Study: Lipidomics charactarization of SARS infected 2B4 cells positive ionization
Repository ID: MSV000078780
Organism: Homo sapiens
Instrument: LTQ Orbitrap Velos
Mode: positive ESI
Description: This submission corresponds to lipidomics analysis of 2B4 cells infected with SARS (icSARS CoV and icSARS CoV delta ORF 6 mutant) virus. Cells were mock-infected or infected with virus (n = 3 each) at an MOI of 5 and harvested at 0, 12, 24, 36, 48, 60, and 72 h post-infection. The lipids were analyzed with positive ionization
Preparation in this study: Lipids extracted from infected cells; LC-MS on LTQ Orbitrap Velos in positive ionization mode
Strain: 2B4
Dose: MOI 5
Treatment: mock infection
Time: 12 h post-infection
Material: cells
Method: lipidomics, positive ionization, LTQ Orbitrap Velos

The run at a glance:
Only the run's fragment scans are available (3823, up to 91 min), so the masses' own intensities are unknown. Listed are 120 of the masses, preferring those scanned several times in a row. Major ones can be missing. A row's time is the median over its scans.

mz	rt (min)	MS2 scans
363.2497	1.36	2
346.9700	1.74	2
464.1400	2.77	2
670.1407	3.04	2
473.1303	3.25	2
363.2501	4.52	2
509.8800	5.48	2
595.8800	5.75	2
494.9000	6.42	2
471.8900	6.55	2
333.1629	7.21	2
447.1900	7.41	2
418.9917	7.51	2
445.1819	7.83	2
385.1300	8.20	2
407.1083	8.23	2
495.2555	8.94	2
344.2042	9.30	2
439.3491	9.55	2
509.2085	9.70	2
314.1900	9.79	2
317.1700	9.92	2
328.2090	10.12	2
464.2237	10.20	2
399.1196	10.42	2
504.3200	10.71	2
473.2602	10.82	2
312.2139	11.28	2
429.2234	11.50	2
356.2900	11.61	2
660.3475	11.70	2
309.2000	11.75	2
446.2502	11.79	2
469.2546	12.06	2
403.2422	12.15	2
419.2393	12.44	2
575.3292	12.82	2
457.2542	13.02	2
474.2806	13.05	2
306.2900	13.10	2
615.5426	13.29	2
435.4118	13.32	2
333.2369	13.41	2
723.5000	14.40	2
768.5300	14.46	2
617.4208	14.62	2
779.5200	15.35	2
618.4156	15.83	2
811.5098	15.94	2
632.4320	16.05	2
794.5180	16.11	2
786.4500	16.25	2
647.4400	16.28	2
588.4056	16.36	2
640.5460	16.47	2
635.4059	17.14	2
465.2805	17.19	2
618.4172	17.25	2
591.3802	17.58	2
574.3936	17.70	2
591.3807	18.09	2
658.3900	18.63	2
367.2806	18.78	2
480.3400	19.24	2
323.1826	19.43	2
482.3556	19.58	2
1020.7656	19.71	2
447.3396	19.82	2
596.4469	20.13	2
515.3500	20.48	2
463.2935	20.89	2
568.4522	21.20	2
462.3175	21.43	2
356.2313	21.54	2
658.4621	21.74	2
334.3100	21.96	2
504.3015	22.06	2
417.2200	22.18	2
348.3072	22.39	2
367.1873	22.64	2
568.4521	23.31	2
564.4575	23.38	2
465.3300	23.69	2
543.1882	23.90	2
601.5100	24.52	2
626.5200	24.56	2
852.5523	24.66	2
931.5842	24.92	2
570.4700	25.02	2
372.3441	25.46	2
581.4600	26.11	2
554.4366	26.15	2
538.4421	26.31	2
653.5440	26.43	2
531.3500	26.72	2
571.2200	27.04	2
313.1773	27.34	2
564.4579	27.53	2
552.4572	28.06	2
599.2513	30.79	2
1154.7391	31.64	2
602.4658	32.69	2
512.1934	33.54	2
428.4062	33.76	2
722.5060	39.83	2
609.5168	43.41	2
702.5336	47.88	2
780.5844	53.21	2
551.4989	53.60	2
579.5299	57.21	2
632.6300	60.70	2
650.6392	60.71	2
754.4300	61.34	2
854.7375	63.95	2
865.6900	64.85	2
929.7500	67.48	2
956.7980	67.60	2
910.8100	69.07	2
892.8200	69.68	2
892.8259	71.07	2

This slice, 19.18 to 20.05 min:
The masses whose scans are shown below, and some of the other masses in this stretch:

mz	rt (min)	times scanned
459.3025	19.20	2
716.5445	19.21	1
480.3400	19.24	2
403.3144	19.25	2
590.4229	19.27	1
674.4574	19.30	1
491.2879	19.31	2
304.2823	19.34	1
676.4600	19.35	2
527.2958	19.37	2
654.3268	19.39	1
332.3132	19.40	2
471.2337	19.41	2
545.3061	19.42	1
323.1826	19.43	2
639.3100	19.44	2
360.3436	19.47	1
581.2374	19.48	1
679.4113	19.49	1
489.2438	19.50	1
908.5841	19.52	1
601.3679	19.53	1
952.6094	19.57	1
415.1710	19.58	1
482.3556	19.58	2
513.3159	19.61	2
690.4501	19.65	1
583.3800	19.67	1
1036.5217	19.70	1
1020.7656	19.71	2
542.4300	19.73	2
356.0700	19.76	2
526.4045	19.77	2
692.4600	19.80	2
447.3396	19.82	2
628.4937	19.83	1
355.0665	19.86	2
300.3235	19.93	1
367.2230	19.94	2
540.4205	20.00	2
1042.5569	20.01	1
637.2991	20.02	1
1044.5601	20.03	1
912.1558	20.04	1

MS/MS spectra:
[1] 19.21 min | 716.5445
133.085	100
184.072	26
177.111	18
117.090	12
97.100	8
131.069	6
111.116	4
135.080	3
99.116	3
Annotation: Tentatively CCCCCCCCCCCCCCOCCOCCOCCOCCOCCOCCOCCOCCOCCOCCOCCO or a related isomer (C36H74O12, [M+NH4]+). (p = 0.50). Class: Organooxygen compounds.
Peak formulas, by exact mass:
  97.100 C7H13+
  111.116 C8H15+
  117.090 C6H13O2+
  131.069 C6H11O3+
  133.085 C6H13O3+
  177.111 C8H17O4+

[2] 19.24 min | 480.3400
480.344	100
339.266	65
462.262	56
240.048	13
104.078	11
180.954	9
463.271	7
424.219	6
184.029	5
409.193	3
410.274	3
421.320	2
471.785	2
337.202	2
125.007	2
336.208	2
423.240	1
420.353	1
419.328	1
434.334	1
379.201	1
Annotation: Composition C24H51NO6P+; not identified further. This scan alone may not settle the call.

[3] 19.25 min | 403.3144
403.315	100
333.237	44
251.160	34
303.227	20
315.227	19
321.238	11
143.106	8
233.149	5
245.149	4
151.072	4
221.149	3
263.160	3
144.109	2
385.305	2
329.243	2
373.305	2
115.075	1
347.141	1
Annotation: Small ions: 143.106 C8H15O2+.

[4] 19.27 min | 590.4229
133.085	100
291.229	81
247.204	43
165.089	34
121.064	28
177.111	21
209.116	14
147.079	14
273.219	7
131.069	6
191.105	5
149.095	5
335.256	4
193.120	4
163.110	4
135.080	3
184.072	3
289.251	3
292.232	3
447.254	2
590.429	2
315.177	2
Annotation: Tentatively CCCCCCCCCc1ccc(OCCOCCOCCOCCOCCOCCOCCOCCO)cc1 or a related isomer (C31H56O9, [M+NH4]+). (p = 0.52).
Ranked candidates for C31H56O9 [M+NH4]+:
  CCCCCCCCCc1ccc(OCCOCCOCCOCCOCCOCCOCCOCCO)cc1 0.17
  CCCCCCC(C)(C)c1ccc(OCCOCCOCCOCCOCCOCCOCCOCCO)cc1 0.06
  CCC(C)CCC(CC)c1ccc(OCCOCCOCCOCCOCCOCCOCCOCCO)cc1 0.04
  CCCCC(CCCC)c1ccc(OCCOCCOCCOCCOCCOCCOCCOCCO)cc1 0.04
  CCCCCC(C)(CC)c1ccc(OCCOCCOCCOCCOCCOCCOCCOCCO)cc1 0.03
  not listed 0.66
Peak formulas, by exact mass:
  121.064 C8H9O+
  131.069 C6H11O3+
  147.079 C10H11O+
  149.095 C10H13O+
  165.089 C10H13O2+
  191.105 C12H15O2+
  209.116 C12H17O3+
  247.204 C17H27O+
  273.219 C19H29O+
  291.229 C19H31O2+

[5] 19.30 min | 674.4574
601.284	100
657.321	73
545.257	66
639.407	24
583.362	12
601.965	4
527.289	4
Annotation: Ion formula probably C39H64NO8+. This scan alone may not settle the call. Much of the strong signal is not assigned to this ion.

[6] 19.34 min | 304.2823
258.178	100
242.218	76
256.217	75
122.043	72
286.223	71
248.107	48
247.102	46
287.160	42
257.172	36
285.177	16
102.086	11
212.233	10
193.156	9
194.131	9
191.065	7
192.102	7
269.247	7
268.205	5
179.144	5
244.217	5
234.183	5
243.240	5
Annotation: Composition C17H38NO3+; not identified further. This scan alone may not settle the call. Much of the strong signal is not assigned to this ion.

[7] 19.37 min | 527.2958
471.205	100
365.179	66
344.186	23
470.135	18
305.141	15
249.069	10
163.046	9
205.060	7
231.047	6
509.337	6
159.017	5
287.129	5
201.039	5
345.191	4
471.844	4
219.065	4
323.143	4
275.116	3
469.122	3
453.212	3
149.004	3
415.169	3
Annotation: Ion formula probably C31H43O7+. This scan alone may not settle the call. Much of the strong signal is not assigned to this ion.

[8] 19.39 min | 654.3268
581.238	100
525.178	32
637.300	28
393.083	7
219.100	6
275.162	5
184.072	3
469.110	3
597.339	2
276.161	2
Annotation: Ion formula probably C33H54NO8P2+. (p = 0.58).
Ranked candidates for C33H50O8P2 [M+NH4]+:
  CC(C)(C)c1ccc(OP2(=O)OCC3(CO2)COP(=O)(Oc2ccc(C(C)(C)C)cc2C(C)(C)C)OC3)c(C(C)(C)C)c1 0.33
  not listed 0.67
Peak formulas, by exact mass:
  219.100 C13H15O3+
  275.162 C17H23O3+
  393.083 C15H23O8P2+
  525.178 C25H35O8P2+
  581.238 C29H43O8P2+ (loss of C4H11N)
  637.300 C33H51O8P2+ (loss of NH3)

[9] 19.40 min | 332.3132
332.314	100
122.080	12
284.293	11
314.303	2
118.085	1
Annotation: Ion formula probably C19H42NO3+. (p = 0.62).
Peak formulas, by exact mass:
  118.085 C5H12NO2+
  122.080 C4H12NO3+
  284.293 C18H38NO+ (loss of CH4O2)
  314.303 C19H40NO2+ (loss of H2O)
  332.314 precursor

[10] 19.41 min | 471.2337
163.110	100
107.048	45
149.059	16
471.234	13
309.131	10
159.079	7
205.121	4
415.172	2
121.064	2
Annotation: Composition C27H35O7+; not identified further. (p = 0.97).
Peak formulas, by exact mass:
  107.048 C7H7O+
  149.059 C9H9O2+
  159.079 C11H11O+
  163.110 C11H15O+
  309.131 C16H21O6+
  471.234 precursor

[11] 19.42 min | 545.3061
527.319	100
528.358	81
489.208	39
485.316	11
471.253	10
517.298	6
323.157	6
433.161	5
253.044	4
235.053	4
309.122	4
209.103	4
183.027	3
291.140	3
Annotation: Ion formula probably C31H45O8+. This ion alone may not settle the call. Much of the strong signal is not assigned to this ion.

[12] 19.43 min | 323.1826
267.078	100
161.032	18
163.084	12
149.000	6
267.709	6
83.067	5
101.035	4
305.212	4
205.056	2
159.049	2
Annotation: Ion formula probably C18H27O5+. This scan alone may not settle the call. Much of the strong signal is not assigned to this ion.

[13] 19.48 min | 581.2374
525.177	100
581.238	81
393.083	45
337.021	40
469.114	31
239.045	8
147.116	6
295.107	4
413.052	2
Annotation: Neutral losses: C4H8 to 525.177. Small ions: 147.116 C11H15+. Tentative formulas, best first: C23H42NaO15+ 0.25; C29H43O8P2+ 0.17.

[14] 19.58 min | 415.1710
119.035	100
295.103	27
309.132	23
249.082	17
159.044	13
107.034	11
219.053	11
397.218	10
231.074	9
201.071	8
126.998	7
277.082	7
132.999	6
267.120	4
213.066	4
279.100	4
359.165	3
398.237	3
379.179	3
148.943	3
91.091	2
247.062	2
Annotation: Ion formula probably C23H27O7+. This scan alone may not settle the call.

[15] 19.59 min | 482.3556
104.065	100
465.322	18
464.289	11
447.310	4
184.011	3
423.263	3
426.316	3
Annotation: Composition C24H53NO6P+; not identified further. This scan alone may not settle the call. Much of the strong signal is not assigned to this ion.

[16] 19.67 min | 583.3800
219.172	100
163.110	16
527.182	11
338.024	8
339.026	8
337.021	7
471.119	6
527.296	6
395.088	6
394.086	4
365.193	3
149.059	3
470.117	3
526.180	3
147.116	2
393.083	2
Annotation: Small ions: 163.110 C11H15O+. Tentative formulas, best first: C32H55O9+ 0.15.

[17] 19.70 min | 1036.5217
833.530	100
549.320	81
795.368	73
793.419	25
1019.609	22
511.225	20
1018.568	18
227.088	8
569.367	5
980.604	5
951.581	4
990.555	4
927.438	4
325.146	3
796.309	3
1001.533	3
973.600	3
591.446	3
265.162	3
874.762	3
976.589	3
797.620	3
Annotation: Ion formula probably C49H82NO22+. This scan alone may not settle the call.

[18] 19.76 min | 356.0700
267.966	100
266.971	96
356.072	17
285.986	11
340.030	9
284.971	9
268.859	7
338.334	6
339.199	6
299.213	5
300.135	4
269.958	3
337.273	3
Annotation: Reads as inorganic or metal-containing ion. (p = 0.80)

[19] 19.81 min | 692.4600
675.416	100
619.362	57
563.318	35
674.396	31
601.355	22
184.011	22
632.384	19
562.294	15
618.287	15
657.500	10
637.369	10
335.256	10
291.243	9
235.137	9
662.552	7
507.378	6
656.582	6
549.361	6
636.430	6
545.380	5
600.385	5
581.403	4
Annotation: Ion formula probably C41H62N3O6+. This scan alone may not settle the call. Much of the strong signal is not assigned to this ion.

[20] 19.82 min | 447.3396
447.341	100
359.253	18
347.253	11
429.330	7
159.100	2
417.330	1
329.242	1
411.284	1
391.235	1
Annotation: Ion formula probably C26H48NaO4+. This scan alone may not settle the call. (p = 0.77).
Ranked candidates for C26H48O4 [M+Na]+:
  DINCH, CC(C)CCCCCCOC(=O)C1CCCCC1C(=O)OCCCCCCC(C)C 0.10
  not listed 0.90
Peak formulas, by exact mass:
  159.100 C8H15O3+
  329.242 C20H34NaO2+
  347.253 C20H36NaO3+
  359.253 C21H36NaO3+ (loss of C5H12O)
  417.330 C25H46NaO3+ (loss of CH2O)
  429.330 C26H46NaO3+ (loss of H2O)
  447.341 precursor

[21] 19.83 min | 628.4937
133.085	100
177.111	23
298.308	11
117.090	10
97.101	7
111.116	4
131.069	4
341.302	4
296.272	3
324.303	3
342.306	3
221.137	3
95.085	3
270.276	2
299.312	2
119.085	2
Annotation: C32H70NO10+; most likely C32H66O10 as [M+NH4]+. No structure assigned. (p = 0.98).
Ranked candidates for C32H66O10 [M+NH4]+:
  CCCCCCCCCCCCCCOCCOCCOCCOCCOCCOCCOCCOCCOCCO 0.43
  not listed 0.57
Peak formulas, by exact mass:
  97.101 C7H13+
  111.116 C8H15+
  117.090 C6H13O2+
  133.085 C6H13O3+
  177.111 C8H17O4+
  298.308 C19H40NO+

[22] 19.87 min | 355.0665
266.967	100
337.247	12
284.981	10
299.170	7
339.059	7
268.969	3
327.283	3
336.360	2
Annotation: Reads as inorganic or metal-containing ion. This scan alone may not settle the call. (p = 0.78)

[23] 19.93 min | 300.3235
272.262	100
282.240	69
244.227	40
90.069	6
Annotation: Composition C19H42NO+; not identified further. This scan alone may not settle the call.

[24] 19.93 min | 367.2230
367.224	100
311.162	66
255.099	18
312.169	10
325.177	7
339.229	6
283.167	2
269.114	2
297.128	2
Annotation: Neutral losses: C3H6 to 325.177, C4H8 to 311.162. Tentative formulas, best first: C24H31O3+ 0.84. Under C24H31O3+: fragment formulas: 339.229 C23H31O2+, 325.177 C21H25O3+, 311.162 C20H23O3+, 255.099 C16H15O3+.

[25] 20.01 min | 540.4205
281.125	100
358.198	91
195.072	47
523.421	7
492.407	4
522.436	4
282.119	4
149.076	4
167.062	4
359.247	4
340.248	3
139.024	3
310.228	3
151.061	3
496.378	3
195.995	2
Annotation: Ion formula probably C31H58NO6+. This scan alone may not settle the call.

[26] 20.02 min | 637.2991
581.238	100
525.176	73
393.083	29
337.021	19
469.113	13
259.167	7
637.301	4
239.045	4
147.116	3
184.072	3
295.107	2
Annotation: Tentatively CC(C)(C)c1ccc(OP2(=O)OCC3(CO2)COP(=O)(Oc2ccc(C(C)(C)C)cc2C(C)(C)C)OC3)c(C(C)(C)C)c1 (C33H50O8P2, [M+H]+). This scan alone may not settle the call. (p = 0.59).
Ranked candidates for C33H50O8P2 [M+H]+:
  CC(C)(C)c1ccc(OP2(=O)OCC3(CO2)COP(=O)(Oc2ccc(C(C)(C)C)cc2C(C)(C)C)OC3)c(C(C)(C)C)c1 0.59
  not listed 0.41
Peak formulas, by exact mass:
  259.167 C17H23O2+
  337.021 C11H15O8P2+
  393.083 C15H23O8P2+
  469.113 C21H27O8P2+
  525.176 C25H35O8P2+
  581.238 C29H43O8P2+ (loss of C4H8)
  637.301 precursor

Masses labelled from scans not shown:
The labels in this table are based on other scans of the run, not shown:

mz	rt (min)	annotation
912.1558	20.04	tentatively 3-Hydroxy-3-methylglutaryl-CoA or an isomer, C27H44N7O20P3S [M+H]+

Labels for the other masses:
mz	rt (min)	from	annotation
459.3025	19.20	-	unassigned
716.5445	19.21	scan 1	tentatively CCCCCCCCCCCCCCOCCOCCOCCOCCOCCOCCOCCOCCOCCOCCOCCO or an isomer, C36H74O12 [M+NH4]+, usually a lab contaminant
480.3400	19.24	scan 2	probably C24H51NO6P+
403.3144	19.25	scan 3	unassigned
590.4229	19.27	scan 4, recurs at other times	tentatively CCCCCCCCCc1ccc(OCCOCCOCCOCCOCCOCCOCCOCCO)cc1 or an isomer, C31H56O9 [M+NH4]+, usually a lab contaminant (perhaps background, or a peak's tail)
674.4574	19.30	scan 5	tentatively C39H64NO8+ (the spectrum may be mixed)
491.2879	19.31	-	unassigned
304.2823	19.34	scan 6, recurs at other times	probably C17H38NO3+ (the spectrum may be mixed) (perhaps background, or a peak's tail)
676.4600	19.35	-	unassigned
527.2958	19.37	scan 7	tentatively C31H43O7+ (the spectrum may be mixed)
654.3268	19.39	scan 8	tentatively C33H54NO8P2+
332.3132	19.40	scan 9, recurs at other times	tentatively C19H42NO3+ (perhaps background, or a peak's tail)
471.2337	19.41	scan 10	C27H35O7+
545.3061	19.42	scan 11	tentatively C31H45O8+ (the spectrum may be mixed)
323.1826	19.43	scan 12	tentatively C18H27O5+ (the spectrum may be mixed)
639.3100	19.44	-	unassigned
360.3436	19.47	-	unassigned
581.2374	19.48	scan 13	unassigned
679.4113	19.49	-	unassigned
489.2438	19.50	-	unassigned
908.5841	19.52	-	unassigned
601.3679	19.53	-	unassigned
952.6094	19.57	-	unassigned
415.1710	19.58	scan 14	tentatively C23H27O7+
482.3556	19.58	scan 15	probably C24H53NO6P+ (the spectrum may be mixed)
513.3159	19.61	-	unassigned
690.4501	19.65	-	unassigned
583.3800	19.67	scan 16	unassigned
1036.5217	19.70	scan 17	tentatively C49H82NO22+
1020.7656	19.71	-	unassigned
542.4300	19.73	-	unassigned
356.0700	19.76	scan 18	probably an inorganic or metal-containing ion
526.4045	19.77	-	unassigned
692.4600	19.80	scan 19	tentatively C41H62N3O6+ (the spectrum may be mixed)
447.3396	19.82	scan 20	tentatively C26H48NaO4+
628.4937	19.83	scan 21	probably C32H66O10 [M+NH4]+
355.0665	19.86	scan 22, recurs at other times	probably an inorganic or metal-containing ion (perhaps background, or a peak's tail)
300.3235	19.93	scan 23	probably C19H42NO+
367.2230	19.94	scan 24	unassigned
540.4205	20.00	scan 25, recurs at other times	tentatively C31H58NO6+ (perhaps background, or a peak's tail)
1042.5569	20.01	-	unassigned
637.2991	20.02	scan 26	tentatively CC(C)(C)c1ccc(OP2(=O)OCC3(CO2)COP(=O)(Oc2ccc(C(C)(C)C)cc2C(C)(C)C)OC3)c(C(C)(C)C)c1, C33H50O8P2 [M+H]+, usually a lab contaminant
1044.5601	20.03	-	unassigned